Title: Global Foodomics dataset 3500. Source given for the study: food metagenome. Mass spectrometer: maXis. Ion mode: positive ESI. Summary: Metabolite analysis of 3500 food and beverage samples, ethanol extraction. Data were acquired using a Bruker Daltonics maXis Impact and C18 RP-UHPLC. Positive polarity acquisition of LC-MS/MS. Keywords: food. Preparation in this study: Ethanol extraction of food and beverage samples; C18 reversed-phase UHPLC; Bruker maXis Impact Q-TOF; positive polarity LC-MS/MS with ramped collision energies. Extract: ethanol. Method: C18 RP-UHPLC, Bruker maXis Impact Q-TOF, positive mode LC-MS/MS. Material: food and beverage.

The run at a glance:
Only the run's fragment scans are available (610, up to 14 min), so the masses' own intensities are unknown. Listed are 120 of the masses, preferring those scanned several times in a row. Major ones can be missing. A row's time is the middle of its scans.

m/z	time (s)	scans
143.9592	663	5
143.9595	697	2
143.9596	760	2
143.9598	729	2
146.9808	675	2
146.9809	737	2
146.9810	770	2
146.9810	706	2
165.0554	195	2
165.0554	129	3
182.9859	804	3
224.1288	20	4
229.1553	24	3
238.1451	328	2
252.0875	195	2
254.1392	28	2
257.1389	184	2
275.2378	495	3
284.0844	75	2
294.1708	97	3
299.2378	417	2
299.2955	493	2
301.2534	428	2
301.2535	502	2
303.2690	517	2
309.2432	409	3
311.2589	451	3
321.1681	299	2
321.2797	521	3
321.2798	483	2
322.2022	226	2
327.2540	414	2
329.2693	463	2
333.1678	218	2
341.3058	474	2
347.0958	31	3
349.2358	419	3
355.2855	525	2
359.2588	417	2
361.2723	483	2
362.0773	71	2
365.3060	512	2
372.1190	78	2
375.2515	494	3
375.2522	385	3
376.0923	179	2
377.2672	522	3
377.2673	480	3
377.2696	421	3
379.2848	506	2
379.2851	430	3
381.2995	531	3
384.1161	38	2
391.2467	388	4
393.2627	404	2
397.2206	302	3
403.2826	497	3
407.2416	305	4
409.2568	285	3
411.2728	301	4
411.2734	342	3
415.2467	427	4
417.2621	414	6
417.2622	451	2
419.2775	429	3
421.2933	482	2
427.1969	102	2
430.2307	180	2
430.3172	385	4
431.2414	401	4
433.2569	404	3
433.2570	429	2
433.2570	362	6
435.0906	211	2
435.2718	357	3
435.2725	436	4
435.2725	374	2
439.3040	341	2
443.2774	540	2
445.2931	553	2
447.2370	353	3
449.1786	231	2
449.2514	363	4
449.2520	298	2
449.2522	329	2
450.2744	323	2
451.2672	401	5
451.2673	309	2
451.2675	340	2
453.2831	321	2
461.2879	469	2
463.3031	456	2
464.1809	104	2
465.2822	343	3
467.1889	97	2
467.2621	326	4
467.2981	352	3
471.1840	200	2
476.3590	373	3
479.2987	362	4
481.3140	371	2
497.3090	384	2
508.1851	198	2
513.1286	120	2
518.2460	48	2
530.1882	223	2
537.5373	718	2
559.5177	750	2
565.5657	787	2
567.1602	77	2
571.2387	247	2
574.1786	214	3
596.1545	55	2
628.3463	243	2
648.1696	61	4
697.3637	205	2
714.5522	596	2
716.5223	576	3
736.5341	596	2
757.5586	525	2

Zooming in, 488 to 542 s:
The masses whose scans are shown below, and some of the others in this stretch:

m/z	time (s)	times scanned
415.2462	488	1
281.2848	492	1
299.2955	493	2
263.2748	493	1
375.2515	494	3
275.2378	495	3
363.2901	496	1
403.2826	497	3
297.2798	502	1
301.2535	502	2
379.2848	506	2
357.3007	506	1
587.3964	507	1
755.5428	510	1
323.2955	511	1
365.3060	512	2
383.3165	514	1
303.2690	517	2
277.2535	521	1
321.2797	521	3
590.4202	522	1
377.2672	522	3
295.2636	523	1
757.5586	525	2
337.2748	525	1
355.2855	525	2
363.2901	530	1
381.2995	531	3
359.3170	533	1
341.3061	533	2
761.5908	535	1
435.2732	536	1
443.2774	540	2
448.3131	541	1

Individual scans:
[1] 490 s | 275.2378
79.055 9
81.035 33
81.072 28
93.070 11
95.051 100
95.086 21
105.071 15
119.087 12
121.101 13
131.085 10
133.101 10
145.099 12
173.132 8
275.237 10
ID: Best ion formula, uncertain: C19H31O+. The call may need more than this one scan. Some main peaks are unassigned, so the spectrum may be mixed.

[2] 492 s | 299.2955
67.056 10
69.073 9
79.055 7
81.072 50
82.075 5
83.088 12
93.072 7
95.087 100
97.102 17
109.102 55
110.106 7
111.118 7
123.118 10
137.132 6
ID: C19H39O2+; most likely C19H38O2 as [M+H]+. No structure assigned. A better scan would help confirm this.
Fragment ions: 79.055 = C6H7+; 95.087 = C7H11+; 97.102 = C7H13+; 109.102 = C8H13+; 111.118 = C8H15+; 123.118 = C9H15+
Chance of each structure for C19H38O2 [M+H]+: 10-hydroxynonadecan-2-one, CCCCCCCCCC(O)CCCCCCCC(C)=O, p=10%; 11-hydroxynonadecan-2-one, CCCCCCCCC(O)CCCCCCCCC(C)=O, p=3%; none of these, p=87%

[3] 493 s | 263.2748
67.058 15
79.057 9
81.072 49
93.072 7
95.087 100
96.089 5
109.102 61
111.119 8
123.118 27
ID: Elutes with scan 2, and together they fit one molecule, C19H38O2, as [M+H]+ there and [M+H-2H2O]+ here. From this scan alone: Low-mass fragments fit 123.118 C9H15+, 109.102 C8H13+.

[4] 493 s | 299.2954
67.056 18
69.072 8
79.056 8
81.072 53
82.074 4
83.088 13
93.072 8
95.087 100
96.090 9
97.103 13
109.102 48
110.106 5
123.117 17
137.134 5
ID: C19H39O2+; most likely C19H38O2 as [M+H]+. No structure assigned. A better scan would help confirm this.
Fragment ions: 95.087 = C7H11+; 109.102 = C8H13+; 123.117 = C9H15+; 137.134 = C10H17+
Chance of each structure for C19H38O2 [M+H]+: 10-hydroxynonadecan-2-one, CCCCCCCCCC(O)CCCCCCCC(C)=O, p=10%; 11-hydroxynonadecan-2-one, CCCCCCCCC(O)CCCCCCCCC(C)=O, p=3%; none of these, p=87%

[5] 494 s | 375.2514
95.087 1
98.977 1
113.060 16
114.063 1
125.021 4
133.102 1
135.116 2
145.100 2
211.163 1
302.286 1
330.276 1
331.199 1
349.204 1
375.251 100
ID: Best ion formula, uncertain: C21H36NaO4+.
Fragment ions: 95.087 = C7H11+; 113.060 = C6H9O2+; 125.021 = C4H6NaO3+; 133.102 = C10H13+; 375.251 = C21H36NaO4+ (precursor)

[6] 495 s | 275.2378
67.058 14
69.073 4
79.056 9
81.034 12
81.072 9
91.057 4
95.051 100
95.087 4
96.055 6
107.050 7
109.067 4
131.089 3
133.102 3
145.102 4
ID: Best ion formula, uncertain: C19H31O+. The call may need more than this one scan. Some main peaks are unassigned, so the spectrum may be mixed.

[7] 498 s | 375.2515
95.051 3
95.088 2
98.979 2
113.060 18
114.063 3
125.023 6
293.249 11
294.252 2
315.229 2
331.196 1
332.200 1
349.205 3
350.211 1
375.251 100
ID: Low-mass fragments fit 113.060 C6H9O2+.

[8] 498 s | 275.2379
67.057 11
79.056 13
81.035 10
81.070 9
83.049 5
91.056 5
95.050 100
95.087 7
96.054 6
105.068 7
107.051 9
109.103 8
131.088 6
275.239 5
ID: Best ion formula, uncertain: C19H31O+. The call may need more than this one scan.
Fragment ions: 81.070 = C6H9+; 83.049 = C5H7O+; 91.056 = C7H7+; 95.050 = C6H7O+; 95.087 = C7H11+; 107.051 = C7H7O+; 275.239 = C19H31O+ (precursor)

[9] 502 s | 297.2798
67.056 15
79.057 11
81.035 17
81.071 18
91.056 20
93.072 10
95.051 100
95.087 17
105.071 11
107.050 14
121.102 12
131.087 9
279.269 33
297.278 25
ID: Best ion formula, uncertain: C19H37O2+. The call may need more than this one scan.

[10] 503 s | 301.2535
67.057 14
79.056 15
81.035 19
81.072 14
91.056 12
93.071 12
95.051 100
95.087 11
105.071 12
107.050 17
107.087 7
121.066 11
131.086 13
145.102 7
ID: Low-mass fragments fit 145.102 C11H13+, 131.086 C10H11+, 121.066 C8H9O+, 107.050 C7H7O+, 93.071 C7H9+.

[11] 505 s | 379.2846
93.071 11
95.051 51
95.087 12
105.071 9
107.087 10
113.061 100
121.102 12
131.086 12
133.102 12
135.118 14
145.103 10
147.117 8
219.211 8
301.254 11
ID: C21H40NaO4+; most likely C21H40O4 as [M+Na]+. No structure assigned. This ion alone may not settle the call.
Fragment ions: 93.071 = C7H9+; 95.051 = C6H7O+; 95.087 = C7H11+; 105.071 = C8H9+; 107.087 = C8H11+; 113.061 = C6H9O2+; 121.102 = C9H13+; 131.086 = C10H11+; 133.102 = C10H13+; 135.118 = C10H15+; 145.103 = C11H13+; 147.117 = C11H15+; 219.211 = C16H27+

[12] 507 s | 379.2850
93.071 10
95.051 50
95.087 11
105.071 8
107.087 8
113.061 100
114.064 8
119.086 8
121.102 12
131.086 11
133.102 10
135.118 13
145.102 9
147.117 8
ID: C21H40NaO4+; most likely C21H40O4 as [M+Na]+. No structure assigned. This ion alone may not settle the call.
Fragment ions: 93.071 = C7H9+; 95.051 = C6H7O+; 95.087 = C7H11+; 107.087 = C8H11+; 113.061 = C6H9O2+; 119.086 = C9H11+; 121.102 = C9H13+; 131.086 = C10H11+; 133.102 = C10H13+; 135.118 = C10H15+; 145.102 = C11H13+; 147.117 = C11H15+

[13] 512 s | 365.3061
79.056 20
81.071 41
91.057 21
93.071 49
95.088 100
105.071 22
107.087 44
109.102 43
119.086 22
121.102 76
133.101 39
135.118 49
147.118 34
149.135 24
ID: The ion is C23H41O3+.
Fragment ions: 81.071 = C6H9+; 93.071 = C7H9+; 105.071 = C8H9+; 107.087 = C8H11+; 109.102 = C8H13+; 119.086 = C9H11+; 121.102 = C9H13+; 135.118 = C10H15+; 147.118 = C11H15+

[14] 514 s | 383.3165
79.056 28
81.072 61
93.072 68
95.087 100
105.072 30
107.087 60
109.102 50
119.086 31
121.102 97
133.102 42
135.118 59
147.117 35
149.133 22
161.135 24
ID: C23H43O4+; most likely C23H42O4 as [M+H]+. No structure assigned.
Fragment ions: 107.087 = C8H11+; 109.102 = C8H13+; 119.086 = C9H11+; 121.102 = C9H13+; 133.102 = C10H13+; 135.118 = C10H15+; 147.117 = C11H15+; 149.133 = C11H17+

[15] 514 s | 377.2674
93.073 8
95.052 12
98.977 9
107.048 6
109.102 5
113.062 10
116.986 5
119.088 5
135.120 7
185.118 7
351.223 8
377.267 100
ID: Best ion formula, uncertain: C21H38NaO4+.

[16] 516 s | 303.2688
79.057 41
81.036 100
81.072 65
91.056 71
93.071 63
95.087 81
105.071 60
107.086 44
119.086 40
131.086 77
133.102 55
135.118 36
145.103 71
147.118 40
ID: The ion is C21H35O+.
Fragment ions: 93.071 = C7H9+; 105.071 = C8H9+; 107.086 = C8H11+; 119.086 = C9H11+; 131.086 = C10H11+; 133.102 = C10H13+; 135.118 = C10H15+; 145.103 = C11H13+; 147.118 = C11H15+

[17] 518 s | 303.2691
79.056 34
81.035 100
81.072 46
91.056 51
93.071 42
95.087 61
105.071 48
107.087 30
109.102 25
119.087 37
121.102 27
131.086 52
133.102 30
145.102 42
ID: The ion is C21H35O+.
Fragment ions: 91.056 = C7H7+; 93.071 = C7H9+; 95.087 = C7H11+; 105.071 = C8H9+; 107.087 = C8H11+; 109.102 = C8H13+; 119.087 = C9H11+; 121.102 = C9H13+; 131.086 = C10H11+; 133.102 = C10H13+; 145.102 = C11H13+
Chance of each structure for C21H34O [M+H]+: 2-[(8Z,11Z)-heptadeca-8,11-dienyl]furan, CCCCCC=CCC=CCCCCCCCc1ccco1, p=11%; none of these, p=89%

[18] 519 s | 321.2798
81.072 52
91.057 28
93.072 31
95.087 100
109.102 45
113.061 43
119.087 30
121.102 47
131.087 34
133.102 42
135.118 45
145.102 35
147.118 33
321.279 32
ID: Best ion formula, uncertain: C21H37O2+. This ion alone may not settle the call.
Fragment ions: 109.102 = C8H13+; 119.087 = C9H11+; 121.102 = C9H13+; 133.102 = C10H13+; 135.118 = C10H15+; 145.102 = C11H13+; 147.118 = C11H15+; 321.279 = C21H37O2+ (precursor)

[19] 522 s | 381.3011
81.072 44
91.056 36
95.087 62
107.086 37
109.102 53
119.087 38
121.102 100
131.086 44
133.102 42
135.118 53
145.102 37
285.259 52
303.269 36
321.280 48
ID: C23H41O4+; most likely C23H40O4 as [M+H]+. No structure assigned.
Fragment ions: 107.086 = C8H11+; 109.102 = C8H13+; 119.087 = C9H11+; 121.102 = C9H13+; 131.086 = C10H11+; 133.102 = C10H13+; 135.118 = C10H15+; 145.102 = C11H13+; 285.259 = C21H33+; 303.269 = C21H35O+; 321.280 = C21H37O2+

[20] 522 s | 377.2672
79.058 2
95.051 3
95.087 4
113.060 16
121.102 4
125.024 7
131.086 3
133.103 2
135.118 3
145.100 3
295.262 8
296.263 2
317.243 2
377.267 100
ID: Best ion formula, uncertain: C21H38NaO4+.
Fragment ions: 95.087 = C7H11+; 113.060 = C6H9O2+; 121.102 = C9H13+; 125.024 = C6H5O3+; 131.086 = C10H11+; 135.118 = C10H15+; 295.262 = C17H36NaO2+; 377.267 = C21H38NaO4+ (precursor)

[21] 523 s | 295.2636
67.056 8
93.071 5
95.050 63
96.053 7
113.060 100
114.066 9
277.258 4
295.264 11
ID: C19H35O2+; most likely C19H34O2 as [M+H]+. No structure assigned.
Fragment ions: 93.071 = C7H9+; 95.050 = C6H7O+; 113.060 = C6H9O2+; 295.264 = C19H35O2+ (precursor)
Chance of each structure for C19H34O2 [M+H]+: tridecyl (2E,4E)-hexa-2,4-dienoate, CC=CC=CC(=O)OCCCCCCCCCCCCC, p=18%; none of these, p=82%

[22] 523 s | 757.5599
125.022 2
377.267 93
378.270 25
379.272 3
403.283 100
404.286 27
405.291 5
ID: Candidate ion formulas, none certain: C41H77N2O10+ 0.13.

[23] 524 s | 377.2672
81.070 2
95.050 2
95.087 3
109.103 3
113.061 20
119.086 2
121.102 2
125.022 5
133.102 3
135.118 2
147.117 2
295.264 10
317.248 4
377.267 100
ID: Best ion formula, uncertain: C21H38NaO4+. A better scan would help confirm this.
Fragment ions: 81.070 = C6H9+; 95.050 = C6H7O+; 113.061 = C6H9O2+; 119.086 = C9H11+; 121.102 = C9H13+; 125.022 = C4H6NaO3+; 133.102 = C10H13+; 135.118 = C10H15+; 147.117 = C11H15+; 377.267 = C21H38NaO4+ (precursor)

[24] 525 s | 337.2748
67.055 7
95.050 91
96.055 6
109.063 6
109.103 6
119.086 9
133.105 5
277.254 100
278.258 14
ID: C21H37O3+; most likely C21H36O3 as [M+H]+. No structure assigned.
Fragment ions: 67.055 = C5H7+; 95.050 = C6H7O+; 109.103 = C8H13+; 119.086 = C9H11+; 277.254 = C19H33O+
Chance of each structure for C21H36O3 [M+H]+: CCCCCCCCCCCCCCc1ccc(CC(=O)OC)o1 (in silico), p=20%; [(16E)-4-oxononadeca-16,18-dienyl] acetate, C=CC=CCCCCCCCCCCCC(=O)CCCOC(C)=O, p=5%; none of these, p=75%

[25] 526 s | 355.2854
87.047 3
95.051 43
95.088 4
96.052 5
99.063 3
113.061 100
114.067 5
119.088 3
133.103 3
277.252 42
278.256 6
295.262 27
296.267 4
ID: The ion is C21H39O4+. This ion alone may not settle the call.

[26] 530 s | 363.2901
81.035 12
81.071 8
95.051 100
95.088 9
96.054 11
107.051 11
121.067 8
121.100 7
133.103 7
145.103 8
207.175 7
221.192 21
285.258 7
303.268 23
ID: Precursor loses C2H4O2 to 303.268. Low-mass fragments fit 81.071 C6H9+, 81.035 C5H5O+.

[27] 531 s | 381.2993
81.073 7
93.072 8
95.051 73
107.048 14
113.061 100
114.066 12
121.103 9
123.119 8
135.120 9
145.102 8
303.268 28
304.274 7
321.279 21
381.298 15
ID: Best ion formula, uncertain: C23H41O4+. A better scan would help confirm this.

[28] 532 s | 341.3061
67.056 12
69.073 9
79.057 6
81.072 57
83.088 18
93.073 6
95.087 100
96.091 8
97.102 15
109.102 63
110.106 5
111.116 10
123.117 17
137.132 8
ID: Best ion formula, uncertain: C21H41O3+. A better scan would help confirm this. Some main peaks are unassigned, so the spectrum may be mixed.

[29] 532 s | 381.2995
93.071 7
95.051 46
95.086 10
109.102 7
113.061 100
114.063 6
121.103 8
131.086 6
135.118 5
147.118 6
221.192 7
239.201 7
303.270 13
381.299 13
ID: Best ion formula, uncertain: C23H41O4+. A better scan would help confirm this.
Fragment ions: 93.071 = C7H9+; 95.086 = C7H11+; 109.102 = C8H13+; 113.061 = C6H9O2+; 121.103 = C9H13+; 131.086 = C10H11+; 135.118 = C10H15+; 147.118 = C11H15+; 221.192 = C15H25O+; 239.201 = C15H27O2+; 303.270 = C21H35O+; 381.299 = C23H41O4+ (precursor)

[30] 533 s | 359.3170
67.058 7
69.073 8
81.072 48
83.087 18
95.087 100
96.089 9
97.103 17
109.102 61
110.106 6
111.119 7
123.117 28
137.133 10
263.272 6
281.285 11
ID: Low-mass fragments fit 137.133 C10H17+, 123.117 C9H15+, 109.102 C8H13+, 95.087 C7H11+.

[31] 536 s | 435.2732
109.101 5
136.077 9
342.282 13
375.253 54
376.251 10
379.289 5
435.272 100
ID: Best ion formula, uncertain: C23H40NaO6+.
Fragment ions: 109.101 = C8H13+; 375.253 = C21H36NaO4+; 435.272 = C23H40NaO6+ (precursor)
Chance of each structure for C23H40O6 [M+Na]+: COC1CCC(C)(OC(C)=O)C2OC(CC1(C)O)C1C2C(C(C)C)CCC1(C)O, p=13%; hirsutalin P, COC1CCC(C)(O)C2OC(CC1(C)O)C1C2C(C(C)C)CCC1(C)OC(C)=O, p=4%; none of these, p=83%

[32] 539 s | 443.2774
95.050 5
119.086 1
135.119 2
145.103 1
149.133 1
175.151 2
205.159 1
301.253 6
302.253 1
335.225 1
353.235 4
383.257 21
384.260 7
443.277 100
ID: Best ion formula, uncertain: C25H40NaO5+.
Fragment ions: 95.050 = C6H7O+; 119.086 = C9H11+; 149.133 = C11H17+; 205.159 = C14H21O+; 335.225 = C20H31O4+; 353.235 = C20H33O5+; 383.257 = C23H36NaO3+; 443.277 = C25H40NaO5+ (precursor)
Chance of each structure for C25H40O5 [M+Na]+: UNII-HU5FN3P28K, CC(=O)OC1CCC2(C)C(CCC3C2CCC2(C)C3CCC2(O)C(C)OC(C)=O)C1, p=13%; COC1CC(=O)C2(C)C1C(OC(C)=O)CC1C3(C)CCC(O)C(C)(C)C3CCC12C, p=5%; none of these, p=82%

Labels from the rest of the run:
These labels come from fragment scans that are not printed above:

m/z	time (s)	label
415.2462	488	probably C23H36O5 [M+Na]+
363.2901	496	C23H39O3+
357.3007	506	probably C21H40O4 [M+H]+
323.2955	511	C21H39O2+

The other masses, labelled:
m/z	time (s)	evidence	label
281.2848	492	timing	probably [M+H-H2O]+ of the molecule that gives 299.2955 (C19H38O2)
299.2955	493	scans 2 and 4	probably C19H38O2 [M+H]+
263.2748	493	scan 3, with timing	probably [M+H-2H2O]+ of the molecule that gives 299.2955 (C19H38O2)
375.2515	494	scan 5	tentatively C21H36NaO4+
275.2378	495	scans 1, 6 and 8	tentatively C19H31O+ (the spectrum may be mixed)
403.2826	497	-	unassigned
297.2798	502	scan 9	tentatively C19H37O2+
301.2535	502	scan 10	unassigned
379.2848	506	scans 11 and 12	probably C21H40O4 [M+Na]+
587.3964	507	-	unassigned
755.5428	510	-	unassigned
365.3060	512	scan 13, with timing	probably [M+H-H2O]+ of the molecule that gives 383.3165 (C23H42O4)
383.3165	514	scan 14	probably C23H42O4 [M+H]+
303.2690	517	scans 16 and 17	C21H35O+
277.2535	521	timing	probably [M+H-H2O]+ of the molecule that gives 295.2636 (C19H34O2)
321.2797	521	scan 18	tentatively C21H37O2+
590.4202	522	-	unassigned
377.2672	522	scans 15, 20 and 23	tentatively C21H38NaO4+
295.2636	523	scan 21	probably C19H34O2 [M+H]+
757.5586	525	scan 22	unassigned
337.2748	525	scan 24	probably C21H36O3 [M+H]+
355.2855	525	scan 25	probably C21H39O4+
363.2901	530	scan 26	unassigned
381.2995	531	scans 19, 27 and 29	probably C23H40O4 [M+H]+
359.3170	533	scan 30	unassigned
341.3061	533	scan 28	tentatively C21H41O3+ (the spectrum may be mixed)
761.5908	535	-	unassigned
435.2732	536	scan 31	tentatively C23H40NaO6+
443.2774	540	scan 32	tentatively C25H40NaO5+
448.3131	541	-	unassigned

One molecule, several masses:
- At 493 s, 3 masses probably come from one molecule, C19H38O2: 299.2955 [M+H]+, 281.2848 [M+H-H2O]+ and 263.2748 [M+H-2H2O]+.
- At 514 s, 2 masses probably come from one molecule, C23H42O4: 383.3165 [M+H]+ and 365.3060 [M+H-H2O]+.
- At 523 s, 2 masses probably come from one molecule, C19H34O2: 295.2636 [M+H]+ and 277.2535 [M+H-H2O]+.